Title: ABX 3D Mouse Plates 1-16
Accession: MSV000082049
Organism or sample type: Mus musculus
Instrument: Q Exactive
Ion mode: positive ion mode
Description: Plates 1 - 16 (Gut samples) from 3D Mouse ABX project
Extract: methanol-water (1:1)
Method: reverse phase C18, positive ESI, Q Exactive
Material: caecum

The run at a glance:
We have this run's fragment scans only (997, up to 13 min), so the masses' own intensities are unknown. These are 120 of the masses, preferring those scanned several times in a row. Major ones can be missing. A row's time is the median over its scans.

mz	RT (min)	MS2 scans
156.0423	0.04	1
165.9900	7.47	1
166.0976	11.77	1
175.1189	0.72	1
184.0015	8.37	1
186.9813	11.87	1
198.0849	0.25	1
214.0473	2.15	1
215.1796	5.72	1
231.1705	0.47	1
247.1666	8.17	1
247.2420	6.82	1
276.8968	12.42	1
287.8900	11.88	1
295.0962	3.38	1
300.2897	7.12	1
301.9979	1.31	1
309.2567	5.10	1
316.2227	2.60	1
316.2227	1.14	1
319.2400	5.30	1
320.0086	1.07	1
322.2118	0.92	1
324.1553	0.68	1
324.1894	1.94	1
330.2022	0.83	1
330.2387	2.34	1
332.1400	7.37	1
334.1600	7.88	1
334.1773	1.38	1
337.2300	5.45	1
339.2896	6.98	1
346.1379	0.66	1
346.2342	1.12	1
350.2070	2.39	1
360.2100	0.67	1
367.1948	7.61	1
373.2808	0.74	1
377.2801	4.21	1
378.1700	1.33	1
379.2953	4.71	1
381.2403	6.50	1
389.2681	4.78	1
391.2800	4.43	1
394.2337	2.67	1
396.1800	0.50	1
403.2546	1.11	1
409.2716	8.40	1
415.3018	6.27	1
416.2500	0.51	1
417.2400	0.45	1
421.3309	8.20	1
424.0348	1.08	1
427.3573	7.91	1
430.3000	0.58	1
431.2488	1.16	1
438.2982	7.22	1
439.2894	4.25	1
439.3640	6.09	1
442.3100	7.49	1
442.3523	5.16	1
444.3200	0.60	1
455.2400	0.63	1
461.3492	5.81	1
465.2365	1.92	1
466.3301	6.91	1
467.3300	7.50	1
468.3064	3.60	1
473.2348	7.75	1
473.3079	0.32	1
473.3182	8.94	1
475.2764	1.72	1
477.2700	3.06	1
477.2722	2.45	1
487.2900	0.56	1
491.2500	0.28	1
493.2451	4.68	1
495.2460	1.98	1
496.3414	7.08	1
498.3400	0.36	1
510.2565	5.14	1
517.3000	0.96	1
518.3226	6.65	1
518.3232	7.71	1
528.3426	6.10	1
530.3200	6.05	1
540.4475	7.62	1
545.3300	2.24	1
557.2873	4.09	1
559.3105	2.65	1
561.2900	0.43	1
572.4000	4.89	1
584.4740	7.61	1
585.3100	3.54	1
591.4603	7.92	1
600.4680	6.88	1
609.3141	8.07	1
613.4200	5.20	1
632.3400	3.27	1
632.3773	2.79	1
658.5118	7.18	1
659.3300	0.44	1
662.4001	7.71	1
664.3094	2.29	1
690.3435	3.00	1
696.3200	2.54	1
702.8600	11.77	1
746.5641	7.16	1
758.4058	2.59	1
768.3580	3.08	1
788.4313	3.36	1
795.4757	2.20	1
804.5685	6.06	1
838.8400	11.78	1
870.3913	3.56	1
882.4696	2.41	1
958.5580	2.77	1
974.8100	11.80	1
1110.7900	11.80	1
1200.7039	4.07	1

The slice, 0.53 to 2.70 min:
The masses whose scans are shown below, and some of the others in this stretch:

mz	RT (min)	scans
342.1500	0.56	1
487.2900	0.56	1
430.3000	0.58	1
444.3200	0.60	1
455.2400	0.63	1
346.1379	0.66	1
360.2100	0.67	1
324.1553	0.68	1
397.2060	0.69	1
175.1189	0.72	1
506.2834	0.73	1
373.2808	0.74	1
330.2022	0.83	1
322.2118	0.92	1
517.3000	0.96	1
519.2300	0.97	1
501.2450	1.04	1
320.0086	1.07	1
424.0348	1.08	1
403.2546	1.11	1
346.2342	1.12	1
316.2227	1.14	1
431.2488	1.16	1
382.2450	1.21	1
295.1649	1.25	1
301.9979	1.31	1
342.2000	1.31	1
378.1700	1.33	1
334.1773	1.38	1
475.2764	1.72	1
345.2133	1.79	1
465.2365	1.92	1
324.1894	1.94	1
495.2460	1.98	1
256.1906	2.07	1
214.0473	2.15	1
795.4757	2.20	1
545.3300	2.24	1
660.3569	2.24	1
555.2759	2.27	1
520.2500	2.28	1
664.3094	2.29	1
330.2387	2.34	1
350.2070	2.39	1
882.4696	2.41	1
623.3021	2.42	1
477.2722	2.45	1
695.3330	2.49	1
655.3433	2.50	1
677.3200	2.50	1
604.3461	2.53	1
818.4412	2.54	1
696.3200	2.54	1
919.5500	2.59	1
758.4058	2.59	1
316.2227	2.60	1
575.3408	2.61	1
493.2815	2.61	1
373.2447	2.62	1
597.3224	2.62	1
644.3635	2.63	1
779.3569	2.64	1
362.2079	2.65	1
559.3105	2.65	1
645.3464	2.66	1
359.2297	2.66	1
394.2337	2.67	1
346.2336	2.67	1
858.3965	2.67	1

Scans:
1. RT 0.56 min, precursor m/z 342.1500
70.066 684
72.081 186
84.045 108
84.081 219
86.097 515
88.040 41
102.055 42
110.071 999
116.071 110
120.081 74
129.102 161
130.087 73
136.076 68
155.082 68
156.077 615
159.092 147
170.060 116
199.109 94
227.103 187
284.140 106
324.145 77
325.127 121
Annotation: Fragments: 227.103 C10H15N2O4+, 156.077 C6H10N3O2+, 110.071 C5H8N3+, 86.097 C5H12N+, 84.081 C5H10N+, 70.066 C4H8N+. Formula only (level 4): C11H23N3O9, [M+H]+.

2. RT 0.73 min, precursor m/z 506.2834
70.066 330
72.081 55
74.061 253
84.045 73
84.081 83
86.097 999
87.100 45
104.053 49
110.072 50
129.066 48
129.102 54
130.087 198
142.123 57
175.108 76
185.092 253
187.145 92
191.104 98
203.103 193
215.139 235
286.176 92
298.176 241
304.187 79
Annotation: Ion formula probably C21H40N5O9+.
Candidates for C21H39N5O9 [M+H]+, with the chance of each:
CC(C)CC(NC(=O)C(NC(=O)C(N)C(C)O)C(C)O)C(=O)NC(C(=O)NC(C)C(=O)O)C(C)O (in silico) (0.11)
other (0.89)

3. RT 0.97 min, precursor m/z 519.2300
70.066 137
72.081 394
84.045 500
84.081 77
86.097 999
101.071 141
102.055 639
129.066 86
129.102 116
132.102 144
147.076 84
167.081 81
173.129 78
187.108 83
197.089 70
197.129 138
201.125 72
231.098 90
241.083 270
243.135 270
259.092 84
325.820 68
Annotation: Fragment formulas: 102.055 C4H8NO2+, 86.097 C5H12N+, 84.045 C4H6NO+, 72.081 C4H10N+. Ion C21H35N4O11+, likely [M+H]+ of C21H34N4O11; structure open.
Candidates for C21H34N4O11 [M+H]+, with the chance of each:
CC(C)CC(NC(=O)C(CCC(=O)O)NC(=O)C(CCC(=O)O)NC(=O)C(N)CCC(=O)O)C(=O)O (in silico) (0.09)
CCC(C)C(NC(=O)C(CCC(=O)O)NC(=O)C(CCC(=O)O)NC(=O)C(N)CCC(=O)O)C(=O)O (in silico) (0.06)
other (0.85)

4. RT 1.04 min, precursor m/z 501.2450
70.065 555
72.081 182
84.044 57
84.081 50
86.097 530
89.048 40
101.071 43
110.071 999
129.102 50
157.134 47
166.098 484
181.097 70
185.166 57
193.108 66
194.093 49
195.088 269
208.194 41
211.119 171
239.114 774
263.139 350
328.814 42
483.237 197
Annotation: Ion C24H33N6O6+, likely [M+H]+ of C24H32N6O6; structure open. Class: Polypeptides.
Candidates for C24H32N6O6 [M+H]+, with the chance of each:
CC(O)C(NC(=O)C(N)Cc1cnc[nH]1)C(=O)N1CCCC1C(=O)NC(Cc1ccccc1)C(=O)O (in silico) (0.21)
other (0.79)

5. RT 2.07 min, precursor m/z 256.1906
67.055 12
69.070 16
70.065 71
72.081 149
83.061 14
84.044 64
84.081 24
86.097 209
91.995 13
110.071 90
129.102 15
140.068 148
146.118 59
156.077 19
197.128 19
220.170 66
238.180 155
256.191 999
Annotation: Ion formula probably C14H26NO3+.

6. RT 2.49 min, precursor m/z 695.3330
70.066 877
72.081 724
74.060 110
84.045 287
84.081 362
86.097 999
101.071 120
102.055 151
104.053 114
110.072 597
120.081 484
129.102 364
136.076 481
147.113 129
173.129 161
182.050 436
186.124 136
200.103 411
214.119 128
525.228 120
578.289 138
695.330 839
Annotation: Fragments with one fitting formula: 120.081 C8H10N+, 110.072 C5H8N3+, 86.097 C5H12N+, 72.081 C4H10N+, 70.066 C4H8N+.

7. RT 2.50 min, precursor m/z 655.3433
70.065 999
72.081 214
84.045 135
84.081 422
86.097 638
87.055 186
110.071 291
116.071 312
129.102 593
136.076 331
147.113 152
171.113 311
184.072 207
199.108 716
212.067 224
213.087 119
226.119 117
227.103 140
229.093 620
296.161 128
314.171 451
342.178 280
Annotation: Ion C28H47N8O10+, likely [M+H]+ of C28H46N8O10; structure open. Class: Polypeptides.

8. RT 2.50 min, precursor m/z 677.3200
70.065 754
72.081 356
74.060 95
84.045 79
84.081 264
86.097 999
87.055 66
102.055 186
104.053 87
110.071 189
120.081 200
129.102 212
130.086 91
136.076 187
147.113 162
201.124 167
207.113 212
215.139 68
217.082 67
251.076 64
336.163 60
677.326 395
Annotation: Ion formula probably C28H46N8NaO10+. Another ion of the same compound would help confirm this.

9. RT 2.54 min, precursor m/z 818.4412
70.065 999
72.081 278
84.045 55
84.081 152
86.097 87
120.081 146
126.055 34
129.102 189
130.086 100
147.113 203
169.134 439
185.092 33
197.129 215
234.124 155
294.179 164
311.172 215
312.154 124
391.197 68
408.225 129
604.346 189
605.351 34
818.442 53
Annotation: Tentatively CC(C)C(N)C(=O)NC(CC(=O)O)C(=O)N1CCCC1C(=O)NC(C(=O)NC(CC(N)=O)C(=O)NC(Cc1ccccc1)C(=O)NC(CCCCN)C(=O)O)C(C)C or a related isomer (C38H59N9O11, [M+H]+).

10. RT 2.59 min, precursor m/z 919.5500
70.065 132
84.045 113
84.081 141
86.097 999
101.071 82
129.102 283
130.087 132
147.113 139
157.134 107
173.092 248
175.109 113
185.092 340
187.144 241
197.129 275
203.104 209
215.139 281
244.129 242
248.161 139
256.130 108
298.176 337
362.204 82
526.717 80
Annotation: Fragments with one fitting formula: 173.092 C7H13N2O3+, 147.113 C6H15N2O2+, 86.097 C5H12N+, 84.081 C5H10N+, 70.065 C4H8N+.

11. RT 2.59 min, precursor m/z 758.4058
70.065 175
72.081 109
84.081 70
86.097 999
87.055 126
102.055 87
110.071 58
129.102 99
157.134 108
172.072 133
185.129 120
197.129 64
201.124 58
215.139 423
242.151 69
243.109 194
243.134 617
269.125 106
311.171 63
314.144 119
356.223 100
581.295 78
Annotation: Assigned ions: 243.134 C11H19N2O4+, 86.097 C5H12N+. Ion C32H56N9O12+, likely [M+H]+ of C32H55N9O12; structure open.

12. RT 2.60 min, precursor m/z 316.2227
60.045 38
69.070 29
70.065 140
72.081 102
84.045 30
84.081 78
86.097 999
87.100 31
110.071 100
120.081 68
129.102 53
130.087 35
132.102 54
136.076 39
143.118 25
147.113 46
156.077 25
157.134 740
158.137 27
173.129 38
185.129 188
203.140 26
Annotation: Tentatively Ala-Leu-Ile, CCC(C)C(NC(=O)C(CC(C)C)NC(=O)C(C)N)C(=O)O or a related isomer (C15H29N3O4, [M+H]+).

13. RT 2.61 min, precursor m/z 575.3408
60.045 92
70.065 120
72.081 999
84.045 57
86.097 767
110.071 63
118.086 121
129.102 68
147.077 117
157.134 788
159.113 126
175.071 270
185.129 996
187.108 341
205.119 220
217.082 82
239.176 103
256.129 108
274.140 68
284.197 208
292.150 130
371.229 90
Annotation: Ion C25H47N6O9+, likely [M+H]+ of C25H46N6O9; structure open. Class: Polypeptides.
Candidates for C25H46N6O9 [M+H]+, with the chance of each:
CC(C)CC(NC(=O)C(C)N)C(=O)NC(C(=O)NC(CO)C(=O)NC(CO)C(=O)NC(C(=O)O)C(C)C)C(C)C (in silico) (0.15)
other (0.85)

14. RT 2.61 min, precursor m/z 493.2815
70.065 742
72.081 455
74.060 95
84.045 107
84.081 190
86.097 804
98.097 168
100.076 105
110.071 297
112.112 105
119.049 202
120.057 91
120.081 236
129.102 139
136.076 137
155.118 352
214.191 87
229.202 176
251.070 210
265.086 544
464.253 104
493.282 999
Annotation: Ion formula probably C28H37N4O4+.
Candidates for C28H36N4O4 [M+H]+, with the chance of each:
O=C1C2c3cc(ccc3OC2c2ccc(O)cc2)C2CC(O)=NCCCN1CCCCNCCCN2 (0.21)
other (0.79)

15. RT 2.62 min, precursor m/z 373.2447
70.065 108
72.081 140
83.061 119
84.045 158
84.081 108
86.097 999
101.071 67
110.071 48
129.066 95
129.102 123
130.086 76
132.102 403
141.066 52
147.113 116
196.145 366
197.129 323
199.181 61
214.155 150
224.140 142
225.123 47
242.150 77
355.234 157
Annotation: Ion C17H33N4O5+, likely [M+H]+ of C17H32N4O5; structure open.
Candidates for C17H32N4O5 [M+H]+, with the chance of each:
Gln-Ile-Leu, CCC(C)C(NC(=O)C(N)CCC(N)=O)C(=O)NC(CC(C)C)C(=O)O (0.08)
Gln-Leu-Ile, CCC(C)C(NC(=O)C(CC(C)C)NC(=O)C(N)CCC(N)=O)C(=O)O (0.05)
Gln-Leu-Leu, CC(C)CC(NC(=O)C(CC(C)C)NC(=O)C(N)CCC(N)=O)C(=O)O (0.05)
other (0.82)

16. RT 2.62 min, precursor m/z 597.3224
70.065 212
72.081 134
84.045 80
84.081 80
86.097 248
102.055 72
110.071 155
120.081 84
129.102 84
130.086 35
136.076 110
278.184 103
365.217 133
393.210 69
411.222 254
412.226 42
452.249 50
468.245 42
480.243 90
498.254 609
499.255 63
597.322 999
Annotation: Comes out with scan 13, and together they fit one molecule, C25H46N6O9, as [M+H]+ there and [M+Na]+ here. Going by this scan only: Fragments with one fitting formula: 136.076 C8H10NO+, 110.071 C5H8N3+, 86.097 C5H12N+, 72.081 C4H10N+, 70.065 C4H8N+.

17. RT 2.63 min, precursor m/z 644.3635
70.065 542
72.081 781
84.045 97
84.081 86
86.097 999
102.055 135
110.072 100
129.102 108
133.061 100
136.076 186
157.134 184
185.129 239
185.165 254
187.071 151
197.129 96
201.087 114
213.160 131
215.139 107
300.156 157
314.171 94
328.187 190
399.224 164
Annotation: Assigned ions: 328.187 C15H26N3O5+, 185.165 C10H21N2O+, 185.129 C9H17N2O2+, 86.097 C5H12N+, 72.081 C4H10N+, 70.065 C4H8N+. Ion C28H50N7O10+, likely [M+H]+ of C28H49N7O10; structure open.

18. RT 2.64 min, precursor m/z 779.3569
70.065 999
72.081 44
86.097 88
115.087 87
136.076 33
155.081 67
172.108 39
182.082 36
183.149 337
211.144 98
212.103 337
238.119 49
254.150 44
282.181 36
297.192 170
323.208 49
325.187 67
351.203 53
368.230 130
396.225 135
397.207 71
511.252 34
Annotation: Ion C34H51N8O13+, likely [M+H]+ of C34H50N8O13; structure open.

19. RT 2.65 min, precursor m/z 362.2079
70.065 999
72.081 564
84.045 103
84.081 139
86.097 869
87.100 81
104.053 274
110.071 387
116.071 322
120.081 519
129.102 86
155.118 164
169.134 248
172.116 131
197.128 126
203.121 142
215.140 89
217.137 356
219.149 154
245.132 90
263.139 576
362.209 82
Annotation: Peaks explained: 263.139 C14H19N2O3+, 86.097 C5H12N+, 72.081 C4H10N+, 70.065 C4H8N+. Ion C19H28N3O4+, likely [M+H]+ of C19H27N3O4; structure open.
Candidates for C19H27N3O4 [M+H]+, with the chance of each:
Pro-Phe-Val, CC(C)C(NC(=O)C(Cc1ccccc1)NC(=O)C1CCCN1)C(=O)O (0.09)
Phe-Pro-Val, CC(C)C(NC(=O)C1CCCN1C(=O)C(N)Cc1ccccc1)C(=O)O (0.03)
other (0.88)

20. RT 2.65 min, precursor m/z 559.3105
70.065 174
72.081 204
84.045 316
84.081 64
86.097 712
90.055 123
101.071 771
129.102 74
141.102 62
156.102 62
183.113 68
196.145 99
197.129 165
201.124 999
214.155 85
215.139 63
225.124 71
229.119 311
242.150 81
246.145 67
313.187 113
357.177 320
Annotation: Ion C24H43N6O9+, likely [M+H]+ of C24H42N6O9; structure open.
Candidates for C24H42N6O9 [M+H]+, with the chance of each:
CC(C)CC(NC(=O)C(N)CC(=O)O)C(=O)NC(CCC(N)=O)C(=O)NC(CC(C)C)C(=O)NC(C)C(=O)O (in silico) (0.10)
other (0.90)

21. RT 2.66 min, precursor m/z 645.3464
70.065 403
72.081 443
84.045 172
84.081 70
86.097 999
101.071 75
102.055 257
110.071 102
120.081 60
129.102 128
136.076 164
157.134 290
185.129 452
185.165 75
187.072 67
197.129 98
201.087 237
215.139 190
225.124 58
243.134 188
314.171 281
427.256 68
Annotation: Assigned ions: 185.129 C9H17N2O2+, 86.097 C5H12N+. Ion C28H49N6O11+, likely [M+H]+ of C28H48N6O11; structure open.

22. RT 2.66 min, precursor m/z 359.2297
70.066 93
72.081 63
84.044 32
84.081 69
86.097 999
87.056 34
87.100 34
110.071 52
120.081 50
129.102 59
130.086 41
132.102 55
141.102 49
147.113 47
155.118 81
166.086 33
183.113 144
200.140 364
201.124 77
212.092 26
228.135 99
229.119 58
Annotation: Fragments: 200.140 C9H18N3O2+, 86.097 C5H12N+. Tentatively Leu-Asn-Ile, CCC(C)C(NC(=O)C(CC(N)=O)NC(=O)C(N)CC(C)C)C(=O)O or a related isomer (C16H30N4O5, [M+H]+).
Candidates for C16H30N4O5 [M+H]+, with the chance of each:
Leu-Asn-Ile, CCC(C)C(NC(=O)C(CC(N)=O)NC(=O)C(N)CC(C)C)C(=O)O (0.17)
Ile-Asn-Ile, CCC(C)C(N)C(=O)NC(CC(N)=O)C(=O)NC(C(=O)O)C(C)CC (0.12)
Ile-Asn-Leu, CCC(C)C(N)C(=O)NC(CC(N)=O)C(=O)NC(CC(C)C)C(=O)O (0.07)
Leu-Asn-Leu, CC(C)CC(N)C(=O)NC(CC(N)=O)C(=O)NC(CC(C)C)C(=O)O (0.06)
other (0.58)

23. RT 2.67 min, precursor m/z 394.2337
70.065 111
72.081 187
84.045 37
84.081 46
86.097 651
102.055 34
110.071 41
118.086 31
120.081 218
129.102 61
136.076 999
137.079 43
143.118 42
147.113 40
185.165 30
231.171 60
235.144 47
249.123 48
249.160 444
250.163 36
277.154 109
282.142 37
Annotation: Ion C20H32N3O5+, likely [M+H]+ of C20H31N3O5; structure open.
Candidates for C20H31N3O5 [M+H]+, with the chance of each:
Tyr-Val-Leu, CC(C)CC(NC(=O)C(NC(=O)C(N)Cc1ccc(O)cc1)C(C)C)C(=O)O (0.07)
Val-Tyr-Ile, CCC(C)C(NC(=O)C(Cc1ccc(O)cc1)NC(=O)C(N)C(C)C)C(=O)O (0.03)
other (0.90)

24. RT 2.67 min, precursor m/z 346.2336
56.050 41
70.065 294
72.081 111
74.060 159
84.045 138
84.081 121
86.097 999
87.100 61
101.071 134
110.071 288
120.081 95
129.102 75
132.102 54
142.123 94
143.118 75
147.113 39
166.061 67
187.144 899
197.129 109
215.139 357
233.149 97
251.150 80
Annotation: Assigned product ions: 187.144 C9H19N2O2+, 86.097 C5H12N+. Ion C16H32N3O5+, likely [M+H]+ of C16H31N3O5; structure open. Class: Polypeptides.
Candidates for C16H31N3O5 [M+H]+, with the chance of each:
Thr-Ile-Ile, CCC(C)C(NC(=O)C(NC(=O)C(N)C(C)O)C(C)CC)C(=O)O (0.13)
Thr-Ile-Leu, CCC(C)C(NC(=O)C(N)C(C)O)C(=O)NC(CC(C)C)C(=O)O (0.07)
Thr-Leu-Ile, CCC(C)C(NC(=O)C(CC(C)C)NC(=O)C(N)C(C)O)C(=O)O (0.05)
other (0.75)

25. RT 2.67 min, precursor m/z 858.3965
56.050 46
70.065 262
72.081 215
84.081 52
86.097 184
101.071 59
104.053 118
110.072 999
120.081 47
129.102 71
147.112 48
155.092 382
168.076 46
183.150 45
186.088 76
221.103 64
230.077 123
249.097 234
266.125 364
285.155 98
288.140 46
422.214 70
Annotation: Ion formula probably C35H60N11O10S2+.

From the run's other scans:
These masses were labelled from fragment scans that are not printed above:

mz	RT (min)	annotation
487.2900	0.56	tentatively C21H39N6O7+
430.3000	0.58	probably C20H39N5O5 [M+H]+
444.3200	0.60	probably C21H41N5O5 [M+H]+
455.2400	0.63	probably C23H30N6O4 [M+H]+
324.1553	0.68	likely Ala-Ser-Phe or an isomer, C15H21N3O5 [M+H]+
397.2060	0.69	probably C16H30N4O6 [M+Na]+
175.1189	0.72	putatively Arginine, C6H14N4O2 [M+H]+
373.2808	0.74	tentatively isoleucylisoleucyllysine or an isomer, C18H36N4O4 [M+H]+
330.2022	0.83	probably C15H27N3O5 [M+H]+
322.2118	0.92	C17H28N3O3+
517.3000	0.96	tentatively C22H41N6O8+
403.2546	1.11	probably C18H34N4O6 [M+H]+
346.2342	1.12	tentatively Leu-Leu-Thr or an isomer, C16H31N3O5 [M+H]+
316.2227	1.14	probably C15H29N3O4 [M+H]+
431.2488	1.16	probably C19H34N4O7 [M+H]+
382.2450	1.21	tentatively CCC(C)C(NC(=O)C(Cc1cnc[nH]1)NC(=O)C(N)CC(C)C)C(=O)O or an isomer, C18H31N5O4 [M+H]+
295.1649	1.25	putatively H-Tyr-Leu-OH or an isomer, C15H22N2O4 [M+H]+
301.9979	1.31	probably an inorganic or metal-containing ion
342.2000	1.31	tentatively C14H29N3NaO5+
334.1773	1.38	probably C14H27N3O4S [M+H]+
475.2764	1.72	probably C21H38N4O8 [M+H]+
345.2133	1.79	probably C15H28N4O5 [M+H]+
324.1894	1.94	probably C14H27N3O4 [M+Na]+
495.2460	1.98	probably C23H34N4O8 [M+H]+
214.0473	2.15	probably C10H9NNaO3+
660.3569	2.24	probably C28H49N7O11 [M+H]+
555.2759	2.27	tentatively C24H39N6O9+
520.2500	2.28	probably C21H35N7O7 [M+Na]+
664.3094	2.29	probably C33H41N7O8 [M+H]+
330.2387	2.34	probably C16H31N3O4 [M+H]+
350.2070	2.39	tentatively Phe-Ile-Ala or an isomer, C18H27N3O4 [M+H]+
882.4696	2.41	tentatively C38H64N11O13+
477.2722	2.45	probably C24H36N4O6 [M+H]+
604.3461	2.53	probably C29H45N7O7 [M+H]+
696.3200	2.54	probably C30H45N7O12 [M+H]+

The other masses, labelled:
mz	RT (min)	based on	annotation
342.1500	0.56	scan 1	probably C11H23N3O9 [M+H]+
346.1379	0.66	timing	probably [M+Na]+ of the molecule that gives 324.1553 (likely Ala-Ser-Phe or an isomer)
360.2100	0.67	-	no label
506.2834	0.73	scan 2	tentatively C21H40N5O9+
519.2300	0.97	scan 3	probably C21H34N4O11 [M+H]+
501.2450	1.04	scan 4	probably C24H32N6O6 [M+H]+
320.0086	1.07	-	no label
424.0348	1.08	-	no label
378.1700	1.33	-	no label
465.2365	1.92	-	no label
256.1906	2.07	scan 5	tentatively C14H26NO3+
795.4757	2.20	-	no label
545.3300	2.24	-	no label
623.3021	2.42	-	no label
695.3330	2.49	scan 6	no label
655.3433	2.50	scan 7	probably C28H46N8O10 [M+H]+
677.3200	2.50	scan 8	tentatively C28H46N8NaO10+
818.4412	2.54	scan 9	tentatively CC(C)C(N)C(=O)NC(CC(=O)O)C(=O)N1CCCC1C(=O)NC(C(=O)NC(CC(N)=O)C(=O)NC(Cc1ccccc1)C(=O)NC(CCCCN)C(=O)O)C(C)C or an isomer, C38H59N9O11 [M+H]+
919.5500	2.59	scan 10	no label
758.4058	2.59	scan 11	probably C32H55N9O12 [M+H]+
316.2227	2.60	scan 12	tentatively Ala-Leu-Ile or an isomer, C15H29N3O4 [M+H]+
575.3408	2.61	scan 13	probably C25H46N6O9 [M+H]+
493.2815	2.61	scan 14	tentatively C28H37N4O4+
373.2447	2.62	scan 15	probably C17H32N4O5 [M+H]+
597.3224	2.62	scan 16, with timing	probably [M+Na]+ of the molecule that gives 575.3408 (C25H46N6O9)
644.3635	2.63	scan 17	probably C28H49N7O10 [M+H]+
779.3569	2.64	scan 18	probably C34H50N8O13 [M+H]+
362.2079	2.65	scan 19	probably C19H27N3O4 [M+H]+
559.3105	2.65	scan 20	probably C24H42N6O9 [M+H]+
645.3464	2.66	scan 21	probably C28H48N6O11 [M+H]+
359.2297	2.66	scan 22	tentatively Leu-Asn-Ile or an isomer, C16H30N4O5 [M+H]+
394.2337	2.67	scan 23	probably C20H31N3O5 [M+H]+
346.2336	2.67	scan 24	probably C16H31N3O5 [M+H]+
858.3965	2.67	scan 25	tentatively C35H60N11O10S2+

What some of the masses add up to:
- At 0.68 min, 2 masses probably come from one molecule, likely Ala-Ser-Phe or an isomer (C15H21N3O5): 324.1553 [M+H]+ and 346.1379 [M+Na]+.
- At 2.61 min, 2 masses probably come from one molecule, C25H46N6O9: 575.3408 [M+H]+ and 597.3224 [M+Na]+.